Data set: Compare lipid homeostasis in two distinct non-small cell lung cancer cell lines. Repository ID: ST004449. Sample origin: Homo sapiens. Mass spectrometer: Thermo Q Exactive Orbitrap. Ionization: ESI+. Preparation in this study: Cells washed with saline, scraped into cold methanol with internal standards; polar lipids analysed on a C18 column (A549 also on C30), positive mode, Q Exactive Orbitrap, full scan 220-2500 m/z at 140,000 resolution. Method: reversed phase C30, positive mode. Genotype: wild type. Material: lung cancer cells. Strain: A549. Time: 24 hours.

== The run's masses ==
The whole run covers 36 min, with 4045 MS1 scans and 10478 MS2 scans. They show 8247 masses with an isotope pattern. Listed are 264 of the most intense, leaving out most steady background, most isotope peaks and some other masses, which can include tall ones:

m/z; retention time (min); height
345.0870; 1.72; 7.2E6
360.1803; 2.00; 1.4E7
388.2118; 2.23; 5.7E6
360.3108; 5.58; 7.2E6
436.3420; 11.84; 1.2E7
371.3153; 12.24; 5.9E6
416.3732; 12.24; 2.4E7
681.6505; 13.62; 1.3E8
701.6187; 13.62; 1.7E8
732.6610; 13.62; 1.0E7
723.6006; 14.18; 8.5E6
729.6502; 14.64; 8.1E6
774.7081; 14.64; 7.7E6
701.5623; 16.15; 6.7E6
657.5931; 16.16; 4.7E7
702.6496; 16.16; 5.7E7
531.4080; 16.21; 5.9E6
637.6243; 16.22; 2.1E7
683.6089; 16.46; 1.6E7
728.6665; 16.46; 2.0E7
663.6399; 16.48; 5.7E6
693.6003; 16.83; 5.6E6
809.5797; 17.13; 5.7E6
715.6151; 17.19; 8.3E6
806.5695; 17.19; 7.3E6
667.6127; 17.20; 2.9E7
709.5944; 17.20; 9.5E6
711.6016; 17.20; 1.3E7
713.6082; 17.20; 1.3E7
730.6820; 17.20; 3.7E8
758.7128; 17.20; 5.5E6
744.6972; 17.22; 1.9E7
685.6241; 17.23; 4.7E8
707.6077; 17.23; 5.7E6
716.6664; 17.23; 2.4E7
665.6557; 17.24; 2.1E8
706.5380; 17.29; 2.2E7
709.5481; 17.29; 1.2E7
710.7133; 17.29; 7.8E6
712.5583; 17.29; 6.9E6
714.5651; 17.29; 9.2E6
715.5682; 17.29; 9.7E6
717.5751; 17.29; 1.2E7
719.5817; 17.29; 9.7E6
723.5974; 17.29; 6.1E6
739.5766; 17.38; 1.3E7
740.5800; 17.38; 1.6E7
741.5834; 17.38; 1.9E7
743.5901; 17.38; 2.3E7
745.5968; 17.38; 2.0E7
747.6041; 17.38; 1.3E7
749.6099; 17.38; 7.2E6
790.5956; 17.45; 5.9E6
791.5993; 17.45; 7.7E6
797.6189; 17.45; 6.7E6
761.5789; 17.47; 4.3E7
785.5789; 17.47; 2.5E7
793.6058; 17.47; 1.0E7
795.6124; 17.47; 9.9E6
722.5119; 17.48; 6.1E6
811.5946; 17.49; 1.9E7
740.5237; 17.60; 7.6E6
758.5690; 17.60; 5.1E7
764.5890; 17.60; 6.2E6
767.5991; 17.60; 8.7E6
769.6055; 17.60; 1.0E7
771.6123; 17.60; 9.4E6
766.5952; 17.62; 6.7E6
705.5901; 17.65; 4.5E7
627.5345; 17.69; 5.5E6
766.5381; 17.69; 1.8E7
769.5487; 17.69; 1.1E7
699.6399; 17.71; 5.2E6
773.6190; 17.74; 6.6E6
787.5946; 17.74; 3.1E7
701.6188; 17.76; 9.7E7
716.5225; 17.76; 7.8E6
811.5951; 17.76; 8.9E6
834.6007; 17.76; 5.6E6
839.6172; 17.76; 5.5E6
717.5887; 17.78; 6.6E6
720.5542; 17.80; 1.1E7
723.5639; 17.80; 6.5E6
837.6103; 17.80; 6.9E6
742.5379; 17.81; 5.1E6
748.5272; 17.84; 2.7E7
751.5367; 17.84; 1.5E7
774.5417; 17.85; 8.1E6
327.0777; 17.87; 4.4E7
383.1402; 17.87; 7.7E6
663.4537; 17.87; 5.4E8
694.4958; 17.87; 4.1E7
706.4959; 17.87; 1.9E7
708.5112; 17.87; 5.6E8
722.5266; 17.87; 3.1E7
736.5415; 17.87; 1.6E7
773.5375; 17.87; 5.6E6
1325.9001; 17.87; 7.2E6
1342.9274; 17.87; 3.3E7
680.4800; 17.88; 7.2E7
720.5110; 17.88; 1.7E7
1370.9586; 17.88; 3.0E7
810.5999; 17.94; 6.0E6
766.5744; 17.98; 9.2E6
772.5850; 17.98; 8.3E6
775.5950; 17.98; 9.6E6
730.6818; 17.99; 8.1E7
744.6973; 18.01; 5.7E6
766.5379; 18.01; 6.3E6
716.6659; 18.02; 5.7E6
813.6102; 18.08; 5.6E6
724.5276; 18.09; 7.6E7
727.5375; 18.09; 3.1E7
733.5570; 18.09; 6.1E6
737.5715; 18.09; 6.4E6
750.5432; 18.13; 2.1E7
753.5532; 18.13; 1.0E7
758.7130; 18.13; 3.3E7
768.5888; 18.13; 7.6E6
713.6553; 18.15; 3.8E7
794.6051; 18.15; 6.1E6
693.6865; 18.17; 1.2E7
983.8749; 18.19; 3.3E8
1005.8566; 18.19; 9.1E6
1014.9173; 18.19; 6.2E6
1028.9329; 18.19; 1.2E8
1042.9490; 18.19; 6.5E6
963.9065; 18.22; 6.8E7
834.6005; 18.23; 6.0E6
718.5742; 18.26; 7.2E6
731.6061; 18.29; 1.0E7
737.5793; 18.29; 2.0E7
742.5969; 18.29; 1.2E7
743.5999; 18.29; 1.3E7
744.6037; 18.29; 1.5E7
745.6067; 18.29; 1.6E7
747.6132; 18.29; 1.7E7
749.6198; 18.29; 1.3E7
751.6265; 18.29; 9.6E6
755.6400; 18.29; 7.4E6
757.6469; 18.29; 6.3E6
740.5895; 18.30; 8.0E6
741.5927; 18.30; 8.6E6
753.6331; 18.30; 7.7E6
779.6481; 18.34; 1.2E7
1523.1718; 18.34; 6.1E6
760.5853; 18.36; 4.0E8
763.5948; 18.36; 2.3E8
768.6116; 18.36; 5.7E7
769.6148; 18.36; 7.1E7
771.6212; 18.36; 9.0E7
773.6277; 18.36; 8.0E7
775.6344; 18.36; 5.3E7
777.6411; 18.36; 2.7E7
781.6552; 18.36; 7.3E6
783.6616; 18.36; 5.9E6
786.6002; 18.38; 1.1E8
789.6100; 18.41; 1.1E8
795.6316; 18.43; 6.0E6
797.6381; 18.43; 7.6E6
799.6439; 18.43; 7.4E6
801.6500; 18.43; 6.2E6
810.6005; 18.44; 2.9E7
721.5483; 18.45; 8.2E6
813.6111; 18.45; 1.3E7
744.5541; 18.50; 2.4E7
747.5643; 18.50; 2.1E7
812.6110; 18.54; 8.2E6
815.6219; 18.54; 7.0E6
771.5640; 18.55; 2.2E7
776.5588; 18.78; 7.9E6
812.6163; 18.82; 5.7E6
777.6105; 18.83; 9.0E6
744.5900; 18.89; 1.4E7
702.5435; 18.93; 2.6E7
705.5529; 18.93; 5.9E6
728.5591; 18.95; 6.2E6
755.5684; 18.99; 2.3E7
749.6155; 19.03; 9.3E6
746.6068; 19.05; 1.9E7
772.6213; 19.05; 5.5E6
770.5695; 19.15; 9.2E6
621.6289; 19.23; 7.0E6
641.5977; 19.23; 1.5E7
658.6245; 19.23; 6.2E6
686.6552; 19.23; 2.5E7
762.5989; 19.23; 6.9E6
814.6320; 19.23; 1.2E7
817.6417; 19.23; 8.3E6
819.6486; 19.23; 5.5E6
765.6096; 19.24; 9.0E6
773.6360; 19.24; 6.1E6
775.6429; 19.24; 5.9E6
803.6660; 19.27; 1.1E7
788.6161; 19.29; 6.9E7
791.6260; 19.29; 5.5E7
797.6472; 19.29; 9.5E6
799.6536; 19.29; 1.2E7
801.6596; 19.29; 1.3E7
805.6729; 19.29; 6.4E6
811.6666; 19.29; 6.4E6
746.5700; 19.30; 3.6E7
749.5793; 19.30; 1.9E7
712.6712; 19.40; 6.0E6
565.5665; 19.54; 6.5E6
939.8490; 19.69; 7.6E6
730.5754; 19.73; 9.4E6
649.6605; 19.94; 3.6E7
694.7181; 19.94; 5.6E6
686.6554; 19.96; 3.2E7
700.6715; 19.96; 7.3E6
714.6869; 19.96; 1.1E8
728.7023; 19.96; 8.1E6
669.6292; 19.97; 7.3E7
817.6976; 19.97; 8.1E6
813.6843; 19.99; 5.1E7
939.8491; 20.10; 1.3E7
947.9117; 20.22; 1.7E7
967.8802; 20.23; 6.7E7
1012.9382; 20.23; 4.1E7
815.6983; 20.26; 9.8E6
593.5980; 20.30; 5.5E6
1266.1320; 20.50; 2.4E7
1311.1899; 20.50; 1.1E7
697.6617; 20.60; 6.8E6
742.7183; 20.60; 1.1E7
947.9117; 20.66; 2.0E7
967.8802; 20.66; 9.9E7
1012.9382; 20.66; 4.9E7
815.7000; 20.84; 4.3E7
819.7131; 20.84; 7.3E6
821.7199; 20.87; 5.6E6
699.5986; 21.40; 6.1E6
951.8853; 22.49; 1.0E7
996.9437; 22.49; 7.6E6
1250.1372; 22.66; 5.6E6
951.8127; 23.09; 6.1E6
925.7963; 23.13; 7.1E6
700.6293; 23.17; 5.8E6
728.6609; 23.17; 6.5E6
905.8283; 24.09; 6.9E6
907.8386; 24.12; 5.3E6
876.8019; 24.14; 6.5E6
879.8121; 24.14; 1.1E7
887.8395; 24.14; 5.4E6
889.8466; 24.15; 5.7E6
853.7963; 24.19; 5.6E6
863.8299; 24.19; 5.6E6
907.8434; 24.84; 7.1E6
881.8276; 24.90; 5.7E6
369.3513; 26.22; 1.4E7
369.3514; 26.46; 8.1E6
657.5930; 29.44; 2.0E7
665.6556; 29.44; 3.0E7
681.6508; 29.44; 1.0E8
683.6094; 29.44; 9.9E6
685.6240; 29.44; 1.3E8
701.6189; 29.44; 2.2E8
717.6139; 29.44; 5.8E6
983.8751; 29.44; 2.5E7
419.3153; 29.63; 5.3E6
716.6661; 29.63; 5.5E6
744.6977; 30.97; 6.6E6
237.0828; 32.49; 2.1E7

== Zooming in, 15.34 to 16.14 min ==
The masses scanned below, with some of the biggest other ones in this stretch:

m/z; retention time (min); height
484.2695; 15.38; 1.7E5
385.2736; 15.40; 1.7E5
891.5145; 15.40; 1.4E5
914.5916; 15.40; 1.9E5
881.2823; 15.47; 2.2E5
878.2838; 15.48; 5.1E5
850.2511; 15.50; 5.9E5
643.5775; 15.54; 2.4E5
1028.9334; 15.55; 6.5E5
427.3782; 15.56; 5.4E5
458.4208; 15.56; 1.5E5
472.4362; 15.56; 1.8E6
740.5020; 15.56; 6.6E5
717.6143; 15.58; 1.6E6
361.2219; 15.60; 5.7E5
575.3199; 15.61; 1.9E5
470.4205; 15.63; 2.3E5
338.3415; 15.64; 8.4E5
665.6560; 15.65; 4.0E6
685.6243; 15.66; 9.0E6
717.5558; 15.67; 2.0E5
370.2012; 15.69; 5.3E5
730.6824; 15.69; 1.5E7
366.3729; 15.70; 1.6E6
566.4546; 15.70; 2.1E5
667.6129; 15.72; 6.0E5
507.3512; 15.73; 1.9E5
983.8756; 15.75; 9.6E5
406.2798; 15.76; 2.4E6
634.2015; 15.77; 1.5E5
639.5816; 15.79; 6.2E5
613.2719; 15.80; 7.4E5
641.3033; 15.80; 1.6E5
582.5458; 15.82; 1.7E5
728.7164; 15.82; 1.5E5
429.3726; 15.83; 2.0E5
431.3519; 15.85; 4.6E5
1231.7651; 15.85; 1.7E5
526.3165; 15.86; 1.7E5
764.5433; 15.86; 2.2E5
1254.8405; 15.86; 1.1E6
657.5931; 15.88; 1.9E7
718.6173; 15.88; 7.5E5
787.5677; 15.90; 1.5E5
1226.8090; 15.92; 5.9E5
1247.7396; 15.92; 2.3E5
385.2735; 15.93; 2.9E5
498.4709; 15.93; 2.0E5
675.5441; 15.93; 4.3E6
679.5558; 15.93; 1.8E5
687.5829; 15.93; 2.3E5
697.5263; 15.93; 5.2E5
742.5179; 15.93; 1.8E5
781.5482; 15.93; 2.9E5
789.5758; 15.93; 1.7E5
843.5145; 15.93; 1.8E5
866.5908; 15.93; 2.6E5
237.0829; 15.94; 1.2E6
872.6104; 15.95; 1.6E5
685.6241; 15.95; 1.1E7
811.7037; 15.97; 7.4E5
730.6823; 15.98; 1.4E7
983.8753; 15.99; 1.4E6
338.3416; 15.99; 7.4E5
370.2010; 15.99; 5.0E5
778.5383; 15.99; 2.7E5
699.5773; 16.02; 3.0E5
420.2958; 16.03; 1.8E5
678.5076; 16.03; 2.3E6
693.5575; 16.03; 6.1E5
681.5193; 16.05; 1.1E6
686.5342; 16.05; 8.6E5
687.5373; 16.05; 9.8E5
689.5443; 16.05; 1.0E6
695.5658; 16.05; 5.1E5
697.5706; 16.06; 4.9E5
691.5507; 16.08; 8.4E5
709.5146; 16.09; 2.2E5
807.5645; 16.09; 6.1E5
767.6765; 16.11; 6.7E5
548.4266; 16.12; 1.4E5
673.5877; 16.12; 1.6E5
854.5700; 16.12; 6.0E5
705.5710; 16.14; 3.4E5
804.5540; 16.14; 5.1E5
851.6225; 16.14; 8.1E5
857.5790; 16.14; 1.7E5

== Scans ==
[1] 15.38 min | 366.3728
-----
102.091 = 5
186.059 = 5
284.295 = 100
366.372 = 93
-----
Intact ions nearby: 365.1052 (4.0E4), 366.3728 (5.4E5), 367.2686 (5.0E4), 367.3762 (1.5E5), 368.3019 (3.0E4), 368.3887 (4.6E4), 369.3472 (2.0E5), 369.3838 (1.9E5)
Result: Ion formula C24H48NO+; adduct and structure open. Confidence 0.97.
Ranked candidates for C24H47NO [M+H]+: N-cyclohexyloctadecanamide, CCCCCCCCCCCCCCCCCC(=O)NC1CCCCC1 (0.27) | N-(3-ethylcyclobutyl)octadecanamide, CCCCCCCCCCCCCCCCCC(=O)NC1CC(CC)C1 (0.07) | none of these (0.66)
Peak assignments: 366.372 C24H48NO+ (precursor) | 284.295 C18H38NO+ | 102.091 C5H12NO+

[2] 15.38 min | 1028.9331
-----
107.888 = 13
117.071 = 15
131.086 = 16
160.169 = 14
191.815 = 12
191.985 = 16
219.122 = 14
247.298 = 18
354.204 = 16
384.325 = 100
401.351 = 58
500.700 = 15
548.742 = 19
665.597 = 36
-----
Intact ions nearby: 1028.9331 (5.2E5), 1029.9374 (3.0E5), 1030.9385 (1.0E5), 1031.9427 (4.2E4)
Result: By mass alone: 160.169 C9H22NO+, 131.086 C10H11+, 117.071 C9H9+.

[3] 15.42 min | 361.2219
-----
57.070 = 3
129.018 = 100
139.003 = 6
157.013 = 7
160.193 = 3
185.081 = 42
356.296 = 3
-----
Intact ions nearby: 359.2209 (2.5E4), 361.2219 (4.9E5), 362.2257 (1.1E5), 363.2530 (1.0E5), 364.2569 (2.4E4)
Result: [M+H]+ of Tributyl citrate (C18H32O7); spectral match. C(CCC)OC(=O)CC(O)(CC(=O)OCCCC)C(=O)OCCCC.
Peak assignments: 185.081 C9H13O4+ | 157.013 C6H5O5+ | 129.018 C5H5O4+ | 57.070 C4H9+ (piece *CCCC)

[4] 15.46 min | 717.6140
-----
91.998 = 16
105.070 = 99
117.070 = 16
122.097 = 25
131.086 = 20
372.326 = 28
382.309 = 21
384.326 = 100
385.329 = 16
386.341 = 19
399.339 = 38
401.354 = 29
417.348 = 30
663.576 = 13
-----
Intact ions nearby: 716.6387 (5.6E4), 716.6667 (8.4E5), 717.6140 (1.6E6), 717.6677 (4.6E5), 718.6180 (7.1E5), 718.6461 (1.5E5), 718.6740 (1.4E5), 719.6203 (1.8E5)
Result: By mass alone: 131.086 C10H11+, 122.097 C8H12N+, 117.070 C9H9+, 105.070 C8H9+.

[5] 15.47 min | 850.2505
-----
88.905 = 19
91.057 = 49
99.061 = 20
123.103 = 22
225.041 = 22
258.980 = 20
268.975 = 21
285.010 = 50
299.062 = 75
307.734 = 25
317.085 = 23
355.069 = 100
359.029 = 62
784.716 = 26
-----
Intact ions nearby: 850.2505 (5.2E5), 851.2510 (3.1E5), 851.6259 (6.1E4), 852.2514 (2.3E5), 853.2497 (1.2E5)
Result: Reads as siloxane background ion. This scan alone may not settle the call. Confidence 0.93.

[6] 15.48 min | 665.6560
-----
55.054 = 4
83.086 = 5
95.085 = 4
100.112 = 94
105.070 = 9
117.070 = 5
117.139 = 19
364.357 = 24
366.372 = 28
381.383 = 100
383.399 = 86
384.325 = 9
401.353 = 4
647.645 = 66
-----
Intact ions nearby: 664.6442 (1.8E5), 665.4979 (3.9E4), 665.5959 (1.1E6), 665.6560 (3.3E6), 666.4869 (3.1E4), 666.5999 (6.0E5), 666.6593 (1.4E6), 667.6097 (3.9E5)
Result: Likely formula C42H84N2O3 ([M+H]+, ion C42H85N2O3+). Confidence 0.99.
Ranked candidates for C42H84N2O3 [M+H]+: CCCCCCCCCCCCCCCCCC(=O)NCCCCCCNC(=O)CCCCCCCCCCC(O)CCCCCC (in silico) (0.18) | CCCCCCCCCCCCCCCCCC(=O)NCCCCCCNC(=O)CC(O)CCCCCCCCCCCCCCC (in silico) (0.03) | none of these (0.79)
Peak assignments: 647.645 C42H83N2O2+ | 383.399 C24H51N2O+ | 381.383 C24H49N2O+ | 366.372 C24H48NO+ | 364.357 C24H46NO+ | 117.139 C6H17N2+ | 117.070 C9H9+ | 105.070 C8H9+ | 100.112 C6H14N+ | 95.085 C7H11+ | 83.086 C6H11+

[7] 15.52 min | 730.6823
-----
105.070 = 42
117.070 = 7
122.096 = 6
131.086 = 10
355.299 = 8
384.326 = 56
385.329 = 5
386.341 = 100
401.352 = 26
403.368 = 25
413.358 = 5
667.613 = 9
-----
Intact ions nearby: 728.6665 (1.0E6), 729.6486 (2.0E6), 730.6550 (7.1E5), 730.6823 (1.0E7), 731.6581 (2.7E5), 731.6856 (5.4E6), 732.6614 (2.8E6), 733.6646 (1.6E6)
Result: By mass alone: 131.086 C10H11+, 122.096 C8H12N+, 117.070 C9H9+, 105.070 C8H9+. Candidate ion formulas, none certain: C46H88N3O3+, score 0.24.

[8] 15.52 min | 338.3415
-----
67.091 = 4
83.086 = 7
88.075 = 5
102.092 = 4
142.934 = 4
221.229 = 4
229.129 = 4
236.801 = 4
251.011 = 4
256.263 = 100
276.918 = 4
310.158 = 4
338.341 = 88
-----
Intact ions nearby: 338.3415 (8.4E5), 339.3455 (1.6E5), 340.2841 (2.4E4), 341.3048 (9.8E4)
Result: Likely N-cyclohexylhexadecanamide, CCCCCCCCCCCCCCCC(=O)NC1CCCCC1 or a close isomer (C22H43NO, [M+H]+). Confidence 0.72.
Peak assignments: 338.341 C22H44NO+ (precursor) | 256.263 C16H34NO+ | 88.075 C4H10NO+ | 83.086 C6H11+

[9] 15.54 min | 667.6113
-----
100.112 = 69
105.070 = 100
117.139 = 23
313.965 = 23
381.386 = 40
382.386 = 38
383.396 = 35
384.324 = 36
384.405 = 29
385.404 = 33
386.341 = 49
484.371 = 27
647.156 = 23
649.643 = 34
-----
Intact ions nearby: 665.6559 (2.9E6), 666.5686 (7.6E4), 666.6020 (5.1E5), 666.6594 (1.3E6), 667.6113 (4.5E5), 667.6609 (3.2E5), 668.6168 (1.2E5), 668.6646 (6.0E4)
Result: By mass alone: 117.139 C6H17N2+, 105.070 C8H9+, 100.112 C6H14N+.

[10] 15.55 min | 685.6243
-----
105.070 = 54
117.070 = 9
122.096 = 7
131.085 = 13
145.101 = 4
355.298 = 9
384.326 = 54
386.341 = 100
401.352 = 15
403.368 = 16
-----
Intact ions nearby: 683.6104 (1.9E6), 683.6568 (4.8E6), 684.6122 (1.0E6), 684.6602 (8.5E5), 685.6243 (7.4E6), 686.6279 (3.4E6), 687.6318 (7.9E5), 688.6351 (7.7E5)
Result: Ion formula probably C44H81N2O3+. Confidence 0.67.
Ranked candidates for C44H80N2O3 [M+H]+: CCCCCCCCCCCCCCCCCC(=O)NCc1cccc(CNC(=O)CCCCCCCCCCC(O)CCCCCC)c1 (0.15) | CCCCCCCCCCCCCCCCCC(=O)NCc1ccc(CNC(=O)CCCCCCCCCCC(O)CCCCCC)cc1 (in silico) (0.04) | none of these (0.81)
Peak assignments: 403.368 C26H47N2O+ | 401.352 C26H45N2O+ | 386.341 C26H44NO+ | 384.326 C26H42NO+ | 355.298 C25H39O+ | 131.085 C10H11+ | 122.096 C8H12N+ | 117.070 C9H9+ | 105.070 C8H9+

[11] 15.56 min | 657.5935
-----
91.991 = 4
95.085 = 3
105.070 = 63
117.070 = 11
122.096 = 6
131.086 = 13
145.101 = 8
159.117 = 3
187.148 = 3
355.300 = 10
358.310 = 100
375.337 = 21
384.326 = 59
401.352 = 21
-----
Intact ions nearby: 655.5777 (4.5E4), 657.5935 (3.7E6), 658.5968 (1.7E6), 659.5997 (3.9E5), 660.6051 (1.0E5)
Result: Ion formula probably C42H77N2O3+. Confidence 0.65.
Peak assignments: 401.352 C26H45N2O+ | 384.326 C26H42NO+ | 375.337 C24H43N2O+ | 358.310 C24H40NO+ | 355.300 C25H39O+ | 145.101 C11H13+ | 131.086 C10H11+ | 122.096 C8H12N+ | 117.070 C9H9+ | 105.070 C8H9+

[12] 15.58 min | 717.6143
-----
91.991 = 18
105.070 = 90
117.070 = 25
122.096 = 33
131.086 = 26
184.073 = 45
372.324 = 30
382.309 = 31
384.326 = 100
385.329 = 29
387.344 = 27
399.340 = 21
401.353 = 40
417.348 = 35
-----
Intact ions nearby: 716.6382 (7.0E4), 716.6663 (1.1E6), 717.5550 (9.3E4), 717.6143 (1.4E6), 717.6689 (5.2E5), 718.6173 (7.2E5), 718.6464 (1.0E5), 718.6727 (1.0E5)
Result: By mass alone: 131.086 C10H11+, 122.096 C8H12N+, 117.070 C9H9+, 105.070 C8H9+.

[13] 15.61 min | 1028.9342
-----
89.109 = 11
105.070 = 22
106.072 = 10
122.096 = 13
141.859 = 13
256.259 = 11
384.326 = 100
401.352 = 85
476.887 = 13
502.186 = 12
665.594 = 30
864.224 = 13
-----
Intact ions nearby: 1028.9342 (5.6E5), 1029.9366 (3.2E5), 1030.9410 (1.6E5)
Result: By mass alone: 122.096 C8H12N+, 105.070 C8H9+.

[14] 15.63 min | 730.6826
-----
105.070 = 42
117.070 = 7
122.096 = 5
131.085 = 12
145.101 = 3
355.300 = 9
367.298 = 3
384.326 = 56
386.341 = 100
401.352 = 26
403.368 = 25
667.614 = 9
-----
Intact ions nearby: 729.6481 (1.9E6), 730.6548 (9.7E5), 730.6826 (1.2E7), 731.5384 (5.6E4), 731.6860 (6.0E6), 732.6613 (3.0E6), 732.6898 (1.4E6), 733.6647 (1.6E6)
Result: By mass alone: 131.085 C10H11+, 122.096 C8H12N+, 117.070 C9H9+, 105.070 C8H9+. Candidate ion formulas, none certain: C44H93NO4P+, score 0.20; C46H88N3O3+, score 0.09.

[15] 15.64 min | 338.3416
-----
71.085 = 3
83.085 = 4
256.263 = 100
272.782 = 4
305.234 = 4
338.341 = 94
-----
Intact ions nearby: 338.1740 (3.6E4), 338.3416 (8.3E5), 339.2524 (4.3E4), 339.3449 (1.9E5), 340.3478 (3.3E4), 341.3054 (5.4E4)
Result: Likely formula C22H43NO ([M+H]+, ion C22H44NO+). Confidence 0.75.
Ranked candidates for C22H43NO [M+H]+: N-cyclohexylhexadecanamide, CCCCCCCCCCCCCCCC(=O)NC1CCCCC1 (0.38) | none of these (0.62)
Peak assignments: 338.341 C22H44NO+ (precursor) | 256.263 C16H34NO+ | 83.085 C6H11+

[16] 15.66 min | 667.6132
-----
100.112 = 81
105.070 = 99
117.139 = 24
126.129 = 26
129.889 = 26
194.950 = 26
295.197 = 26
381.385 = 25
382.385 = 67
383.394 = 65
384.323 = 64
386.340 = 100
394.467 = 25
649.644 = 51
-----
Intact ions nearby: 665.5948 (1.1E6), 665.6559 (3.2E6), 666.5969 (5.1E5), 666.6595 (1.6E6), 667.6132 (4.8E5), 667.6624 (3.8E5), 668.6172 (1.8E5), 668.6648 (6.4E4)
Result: By mass alone: 117.139 C6H17N2+, 105.070 C8H9+, 100.112 C6H14N+.

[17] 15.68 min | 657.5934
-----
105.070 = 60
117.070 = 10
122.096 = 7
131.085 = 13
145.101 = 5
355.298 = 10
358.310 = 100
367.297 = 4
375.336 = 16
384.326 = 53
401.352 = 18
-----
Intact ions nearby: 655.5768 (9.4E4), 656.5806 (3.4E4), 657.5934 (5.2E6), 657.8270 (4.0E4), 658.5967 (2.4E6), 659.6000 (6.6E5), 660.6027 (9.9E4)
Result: Ion formula probably C42H77N2O3+. Confidence 0.65.
Peak assignments: 401.352 C26H45N2O+ | 384.326 C26H42NO+ | 375.336 C24H43N2O+ | 358.310 C24H40NO+ | 355.298 C25H39O+ | 145.101 C11H13+ | 131.085 C10H11+ | 122.096 C8H12N+ | 117.070 C9H9+ | 105.070 C8H9+

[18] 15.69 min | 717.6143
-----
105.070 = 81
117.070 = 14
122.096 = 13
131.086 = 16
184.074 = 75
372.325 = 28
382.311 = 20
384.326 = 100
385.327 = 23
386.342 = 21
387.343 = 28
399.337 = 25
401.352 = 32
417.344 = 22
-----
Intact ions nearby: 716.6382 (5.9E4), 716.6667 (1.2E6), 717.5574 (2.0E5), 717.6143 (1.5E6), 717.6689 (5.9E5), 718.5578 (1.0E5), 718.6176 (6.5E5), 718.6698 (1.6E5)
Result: By mass alone: 131.086 C10H11+, 122.096 C8H12N+, 117.070 C9H9+, 105.070 C8H9+.

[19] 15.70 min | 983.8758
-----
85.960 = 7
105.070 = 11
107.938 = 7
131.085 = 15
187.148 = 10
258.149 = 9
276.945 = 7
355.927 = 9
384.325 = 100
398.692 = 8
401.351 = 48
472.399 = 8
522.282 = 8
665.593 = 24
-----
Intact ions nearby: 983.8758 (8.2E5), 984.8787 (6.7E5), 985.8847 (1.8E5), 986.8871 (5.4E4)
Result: By mass alone: 131.085 C10H11+, 105.070 C8H9+.

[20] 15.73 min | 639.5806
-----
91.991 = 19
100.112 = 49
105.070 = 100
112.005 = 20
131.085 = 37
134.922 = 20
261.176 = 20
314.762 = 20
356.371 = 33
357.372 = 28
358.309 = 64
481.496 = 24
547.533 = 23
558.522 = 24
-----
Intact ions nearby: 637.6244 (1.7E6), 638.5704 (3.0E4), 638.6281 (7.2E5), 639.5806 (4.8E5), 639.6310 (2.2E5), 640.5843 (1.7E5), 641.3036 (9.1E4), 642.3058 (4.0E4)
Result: By mass alone: 131.085 C10H11+, 105.070 C8H9+, 100.112 C6H14N+. Candidate ion formulas, none certain: C42H75N2O2+, score 0.48.

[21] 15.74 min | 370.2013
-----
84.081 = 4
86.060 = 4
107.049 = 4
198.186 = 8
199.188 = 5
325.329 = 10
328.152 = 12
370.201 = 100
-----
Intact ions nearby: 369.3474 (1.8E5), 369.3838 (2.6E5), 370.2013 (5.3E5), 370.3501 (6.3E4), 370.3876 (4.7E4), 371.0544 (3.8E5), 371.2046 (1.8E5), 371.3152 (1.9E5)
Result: Ion formula C22H28NO4+; adduct and structure open. This scan alone may not settle the call. Confidence 0.92.
Peak assignments: 370.201 C22H28NO4+ (precursor) | 328.152 C19H22NO4+ | 107.049 C7H7O+ | 86.060 C4H8NO+ | 84.081 C5H10N+

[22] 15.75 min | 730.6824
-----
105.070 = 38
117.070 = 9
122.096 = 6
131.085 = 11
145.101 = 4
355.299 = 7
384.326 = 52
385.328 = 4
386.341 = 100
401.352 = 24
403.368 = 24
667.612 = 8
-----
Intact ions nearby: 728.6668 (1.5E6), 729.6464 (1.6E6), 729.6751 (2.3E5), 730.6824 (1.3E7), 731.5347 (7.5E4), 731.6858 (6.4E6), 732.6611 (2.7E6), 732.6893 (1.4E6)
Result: By mass alone: 131.085 C10H11+, 122.096 C8H12N+, 117.070 C9H9+, 105.070 C8H9+. Candidate ion formulas, none certain: C44H93NO4P+, score 0.22; C46H88N3O3+, score 0.15.

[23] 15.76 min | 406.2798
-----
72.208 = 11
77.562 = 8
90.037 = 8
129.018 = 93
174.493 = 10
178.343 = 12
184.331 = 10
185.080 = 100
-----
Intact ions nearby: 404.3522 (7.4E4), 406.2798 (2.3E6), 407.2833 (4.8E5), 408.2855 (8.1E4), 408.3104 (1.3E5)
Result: Likely formula C20H36O7 ([M+NH4]+, ion C20H40NO7+). This scan alone may not settle the call. Confidence 0.93.
Ranked candidates for C20H36O7 [M+NH4]+: CCCCCCOC(=O)C(O)(CC(=O)OCCCC)CC(=O)OCCCC (0.25) | CCCCCCOC(=O)CC(O)(CC(=O)OCCCC)C(=O)OCCCC (in silico) (0.13) | tributyl 2-ethoxypropane-1,2,3-tricarboxylate, CCCCOC(=O)CC(CC(=O)OCCCC)(OCC)C(=O)OCCCC (0.03) | none of these (0.59)
Peak assignments: 185.080 C9H13O4+ | 129.018 C5H5O4+

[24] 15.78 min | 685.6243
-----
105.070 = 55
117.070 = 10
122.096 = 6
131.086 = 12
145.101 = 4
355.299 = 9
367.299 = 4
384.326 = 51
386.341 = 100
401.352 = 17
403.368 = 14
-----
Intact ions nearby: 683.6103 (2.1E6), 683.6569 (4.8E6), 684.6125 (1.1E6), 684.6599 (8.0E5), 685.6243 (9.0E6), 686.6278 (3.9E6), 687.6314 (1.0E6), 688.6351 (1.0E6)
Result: Ion formula probably C44H81N2O3+. Confidence 0.67.
Ranked candidates for C44H80N2O3 [M+H]+: CCCCCCCCCCCCCCCCCC(=O)NCc1cccc(CNC(=O)CCCCCCCCCCC(O)CCCCCC)c1 (0.15) | CCCCCCCCCCCCCCCCCC(=O)NCc1ccc(CNC(=O)CCCCCCCCCCC(O)CCCCCC)cc1 (in silico) (0.04) | none of these (0.81)
Peak assignments: 403.368 C26H47N2O+ | 401.352 C26H45N2O+ | 386.341 C26H44NO+ | 384.326 C26H42NO+ | 367.299 C26H39O+ | 355.299 C25H39O+ | 131.086 C10H11+ | 122.096 C8H12N+ | 117.070 C9H9+ | 105.070 C8H9+

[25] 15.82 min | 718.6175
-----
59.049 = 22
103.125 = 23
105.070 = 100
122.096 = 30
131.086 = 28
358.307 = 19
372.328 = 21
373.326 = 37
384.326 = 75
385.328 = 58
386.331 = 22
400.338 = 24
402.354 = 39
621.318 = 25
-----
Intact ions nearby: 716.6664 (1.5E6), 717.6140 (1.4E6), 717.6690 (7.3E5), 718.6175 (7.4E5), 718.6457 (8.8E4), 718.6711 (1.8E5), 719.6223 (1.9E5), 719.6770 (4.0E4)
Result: By mass alone: 131.086 C10H11+, 122.096 C8H12N+, 105.070 C8H9+, 59.049 C3H7O+.

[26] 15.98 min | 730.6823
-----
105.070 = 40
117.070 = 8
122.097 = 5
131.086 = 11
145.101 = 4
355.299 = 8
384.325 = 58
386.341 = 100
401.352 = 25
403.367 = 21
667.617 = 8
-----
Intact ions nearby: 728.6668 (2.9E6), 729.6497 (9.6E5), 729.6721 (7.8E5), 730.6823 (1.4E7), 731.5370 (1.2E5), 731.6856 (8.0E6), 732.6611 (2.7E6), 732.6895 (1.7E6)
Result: By mass alone: 131.086 C10H11+, 122.097 C8H12N+, 117.070 C9H9+, 105.070 C8H9+. Candidate ion formulas, none certain: C44H93NO4P+, score 0.18; C46H88N3O3+, score 0.11.

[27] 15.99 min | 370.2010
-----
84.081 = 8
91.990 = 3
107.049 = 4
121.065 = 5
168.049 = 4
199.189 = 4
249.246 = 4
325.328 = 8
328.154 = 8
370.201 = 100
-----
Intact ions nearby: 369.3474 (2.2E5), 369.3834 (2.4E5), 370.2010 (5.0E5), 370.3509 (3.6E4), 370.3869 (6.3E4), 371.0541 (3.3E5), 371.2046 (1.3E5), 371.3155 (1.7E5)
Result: Ion formula probably C22H28NO4+. The call may need more than this one scan. Confidence 0.68.
Peak assignments: 370.201 C22H28NO4+ (precursor) | 328.154 C19H22NO4+ | 121.065 C8H9O+ | 107.049 C7H7O+ | 84.081 C5H10N+

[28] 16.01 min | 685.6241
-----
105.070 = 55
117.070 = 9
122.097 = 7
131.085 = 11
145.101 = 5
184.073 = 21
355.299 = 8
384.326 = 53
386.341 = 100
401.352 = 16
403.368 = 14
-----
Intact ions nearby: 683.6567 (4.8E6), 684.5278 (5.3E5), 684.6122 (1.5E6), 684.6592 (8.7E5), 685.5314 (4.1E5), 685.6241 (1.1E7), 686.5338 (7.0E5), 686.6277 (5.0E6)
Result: Ion formula probably C44H81N2O3+. Confidence 0.67.
Ranked candidates for C44H80N2O3 [M+H]+: CCCCCCCCCCCCCCCCCC(=O)NCc1cccc(CNC(=O)CCCCCCCCCCC(O)CCCCCC)c1 (0.15) | CCCCCCCCCCCCCCCCCC(=O)NCc1ccc(CNC(=O)CCCCCCCCCCC(O)CCCCCC)cc1 (in silico) (0.04) | none of these (0.81)
Peak assignments: 403.368 C26H47N2O+ | 401.352 C26H45N2O+ | 386.341 C26H44NO+ | 384.326 C26H42NO+ | 355.299 C25H39O+ | 145.101 C11H13+ | 131.085 C10H11+ | 122.097 C8H12N+ | 117.070 C9H9+ | 105.070 C8H9+

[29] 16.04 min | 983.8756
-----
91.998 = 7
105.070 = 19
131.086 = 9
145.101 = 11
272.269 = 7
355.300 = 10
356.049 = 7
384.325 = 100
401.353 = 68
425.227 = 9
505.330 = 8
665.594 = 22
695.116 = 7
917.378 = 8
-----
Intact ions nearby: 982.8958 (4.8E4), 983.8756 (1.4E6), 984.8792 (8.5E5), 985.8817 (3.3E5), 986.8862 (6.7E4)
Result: By mass alone: 145.101 C11H13+, 131.086 C10H11+, 105.070 C8H9+.

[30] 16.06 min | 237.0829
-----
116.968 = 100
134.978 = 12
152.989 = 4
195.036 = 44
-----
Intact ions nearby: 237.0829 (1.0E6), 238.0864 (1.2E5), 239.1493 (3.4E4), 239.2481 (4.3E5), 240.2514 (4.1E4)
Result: Reads as inorganic or metal-containing ion. Confidence 0.93.

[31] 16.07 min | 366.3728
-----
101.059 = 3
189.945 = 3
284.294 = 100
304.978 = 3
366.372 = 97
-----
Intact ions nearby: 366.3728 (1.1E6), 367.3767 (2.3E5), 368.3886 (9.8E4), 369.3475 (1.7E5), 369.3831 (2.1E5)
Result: Likely formula C24H47NO ([M+H]+, ion C24H48NO+). Confidence 0.80.
Ranked candidates for C24H47NO [M+H]+: N-cyclohexyloctadecanamide, CCCCCCCCCCCCCCCCCC(=O)NC1CCCCC1 (0.46) | none of these (0.54)
Peak assignments: 366.372 C24H48NO+ (precursor) | 284.294 C18H38NO+

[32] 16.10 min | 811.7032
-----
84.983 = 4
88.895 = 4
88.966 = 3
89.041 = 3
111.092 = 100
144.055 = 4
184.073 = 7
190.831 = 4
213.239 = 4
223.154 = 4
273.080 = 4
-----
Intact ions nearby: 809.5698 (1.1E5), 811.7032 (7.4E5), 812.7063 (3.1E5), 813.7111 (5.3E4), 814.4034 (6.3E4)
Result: A weak lead: SM 43:1;O2, C48H97N2O6P, [M+H-H2O]+. Confidence 0.50.
Peak assignments: 184.073 C5H15NO4P+ | 111.092 C6H11N2+

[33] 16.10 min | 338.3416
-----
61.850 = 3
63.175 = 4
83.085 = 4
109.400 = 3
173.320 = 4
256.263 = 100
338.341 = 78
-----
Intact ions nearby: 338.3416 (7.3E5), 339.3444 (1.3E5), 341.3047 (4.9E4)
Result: [M+H]+ of C22H43NO; a weak lead is N-cyclohexylhexadecanamide, CCCCCCCCCCCCCCCC(=O)NC1CCCCC1 or something close to it. Confidence 0.69.
Peak assignments: 338.341 C22H44NO+ (precursor) | 256.263 C16H34NO+

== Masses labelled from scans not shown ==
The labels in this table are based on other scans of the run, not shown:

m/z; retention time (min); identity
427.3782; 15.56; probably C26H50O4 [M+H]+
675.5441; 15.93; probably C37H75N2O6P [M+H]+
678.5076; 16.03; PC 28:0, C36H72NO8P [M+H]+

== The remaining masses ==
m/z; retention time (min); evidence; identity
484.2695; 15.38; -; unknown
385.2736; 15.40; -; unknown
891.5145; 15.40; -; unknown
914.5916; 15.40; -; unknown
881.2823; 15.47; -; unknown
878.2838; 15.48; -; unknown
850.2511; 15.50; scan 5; probably a siloxane background ion
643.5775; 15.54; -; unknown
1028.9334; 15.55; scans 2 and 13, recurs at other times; unknown (perhaps background, or a peak's tail)
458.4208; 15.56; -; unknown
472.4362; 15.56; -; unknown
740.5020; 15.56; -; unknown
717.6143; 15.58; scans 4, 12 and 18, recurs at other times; unknown (perhaps background, or a peak's tail)
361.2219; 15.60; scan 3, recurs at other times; putatively Tributyl citrate, C18H32O7 [M+H]+, usually a lab contaminant (perhaps background, or a peak's tail)
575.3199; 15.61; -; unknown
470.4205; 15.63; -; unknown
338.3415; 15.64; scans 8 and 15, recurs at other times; likely N-cyclohexylhexadecanamide or an isomer, C22H43NO [M+H]+, usually a lab contaminant (perhaps background, or a peak's tail)
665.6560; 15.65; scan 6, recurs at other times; probably C42H84N2O3 [M+H]+ (perhaps background, or a peak's tail)
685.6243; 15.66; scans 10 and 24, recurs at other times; tentatively C44H81N2O3+ (perhaps background, or a peak's tail)
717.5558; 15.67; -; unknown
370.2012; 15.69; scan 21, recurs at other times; probably C22H28NO4+ (perhaps background, or a peak's tail)
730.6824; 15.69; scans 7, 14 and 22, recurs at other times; unknown (perhaps background, or a peak's tail)
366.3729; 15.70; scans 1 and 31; probably C24H47NO [M+H]+
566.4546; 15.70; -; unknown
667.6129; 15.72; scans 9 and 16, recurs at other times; unknown (perhaps background, or a peak's tail)
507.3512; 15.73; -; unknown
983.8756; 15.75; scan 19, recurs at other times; unknown (perhaps background, or a peak's tail)
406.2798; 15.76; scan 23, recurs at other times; probably C20H36O7 [M+NH4]+ (perhaps background, or a peak's tail)
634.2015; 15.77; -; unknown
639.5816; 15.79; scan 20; unknown
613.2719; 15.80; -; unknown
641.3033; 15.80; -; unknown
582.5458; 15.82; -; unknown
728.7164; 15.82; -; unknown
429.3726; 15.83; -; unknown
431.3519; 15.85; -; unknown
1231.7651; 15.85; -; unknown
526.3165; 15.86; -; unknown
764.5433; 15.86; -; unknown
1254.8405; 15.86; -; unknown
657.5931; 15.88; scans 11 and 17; tentatively C42H77N2O3+
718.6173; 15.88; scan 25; unknown
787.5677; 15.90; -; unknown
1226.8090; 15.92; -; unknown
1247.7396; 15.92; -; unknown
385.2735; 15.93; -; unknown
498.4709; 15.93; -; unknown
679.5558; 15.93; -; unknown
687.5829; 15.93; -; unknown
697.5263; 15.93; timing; probably [M+Na]+ of the molecule that gives 675.5441 (C37H75N2O6P)
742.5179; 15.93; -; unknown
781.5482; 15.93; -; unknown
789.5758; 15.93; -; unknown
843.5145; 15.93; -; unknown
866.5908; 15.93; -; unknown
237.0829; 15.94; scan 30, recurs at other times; probably an inorganic or metal-containing ion (perhaps background, or a peak's tail)
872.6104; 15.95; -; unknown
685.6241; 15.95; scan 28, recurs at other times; tentatively C44H81N2O3+ (perhaps background, or a peak's tail)
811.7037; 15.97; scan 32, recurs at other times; tentatively SM 43:1;O2, C48H97N2O6P [M+H-H2O]+ (perhaps background, or a peak's tail)
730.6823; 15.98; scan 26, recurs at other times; unknown (perhaps background, or a peak's tail)
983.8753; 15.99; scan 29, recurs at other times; unknown (perhaps background, or a peak's tail)
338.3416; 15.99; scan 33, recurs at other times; tentatively N-cyclohexylhexadecanamide or an isomer, C22H43NO [M+H]+, usually a lab contaminant (perhaps background, or a peak's tail)
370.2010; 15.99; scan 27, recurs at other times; tentatively C22H28NO4+ (perhaps background, or a peak's tail)
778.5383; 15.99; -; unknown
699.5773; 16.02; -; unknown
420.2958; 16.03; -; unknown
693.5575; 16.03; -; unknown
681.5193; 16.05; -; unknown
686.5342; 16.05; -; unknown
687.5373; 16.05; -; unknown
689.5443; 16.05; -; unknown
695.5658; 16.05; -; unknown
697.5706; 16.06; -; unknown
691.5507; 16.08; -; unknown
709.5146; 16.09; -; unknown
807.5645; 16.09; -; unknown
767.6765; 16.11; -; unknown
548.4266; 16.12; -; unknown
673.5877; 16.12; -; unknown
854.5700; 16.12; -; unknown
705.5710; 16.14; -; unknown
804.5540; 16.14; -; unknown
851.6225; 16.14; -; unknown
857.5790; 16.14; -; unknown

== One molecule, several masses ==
- At 15.93 min, 2 masses probably come from one molecule, C37H75N2O6P: 675.5441 [M+H]+ and 697.5263 [M+Na]+.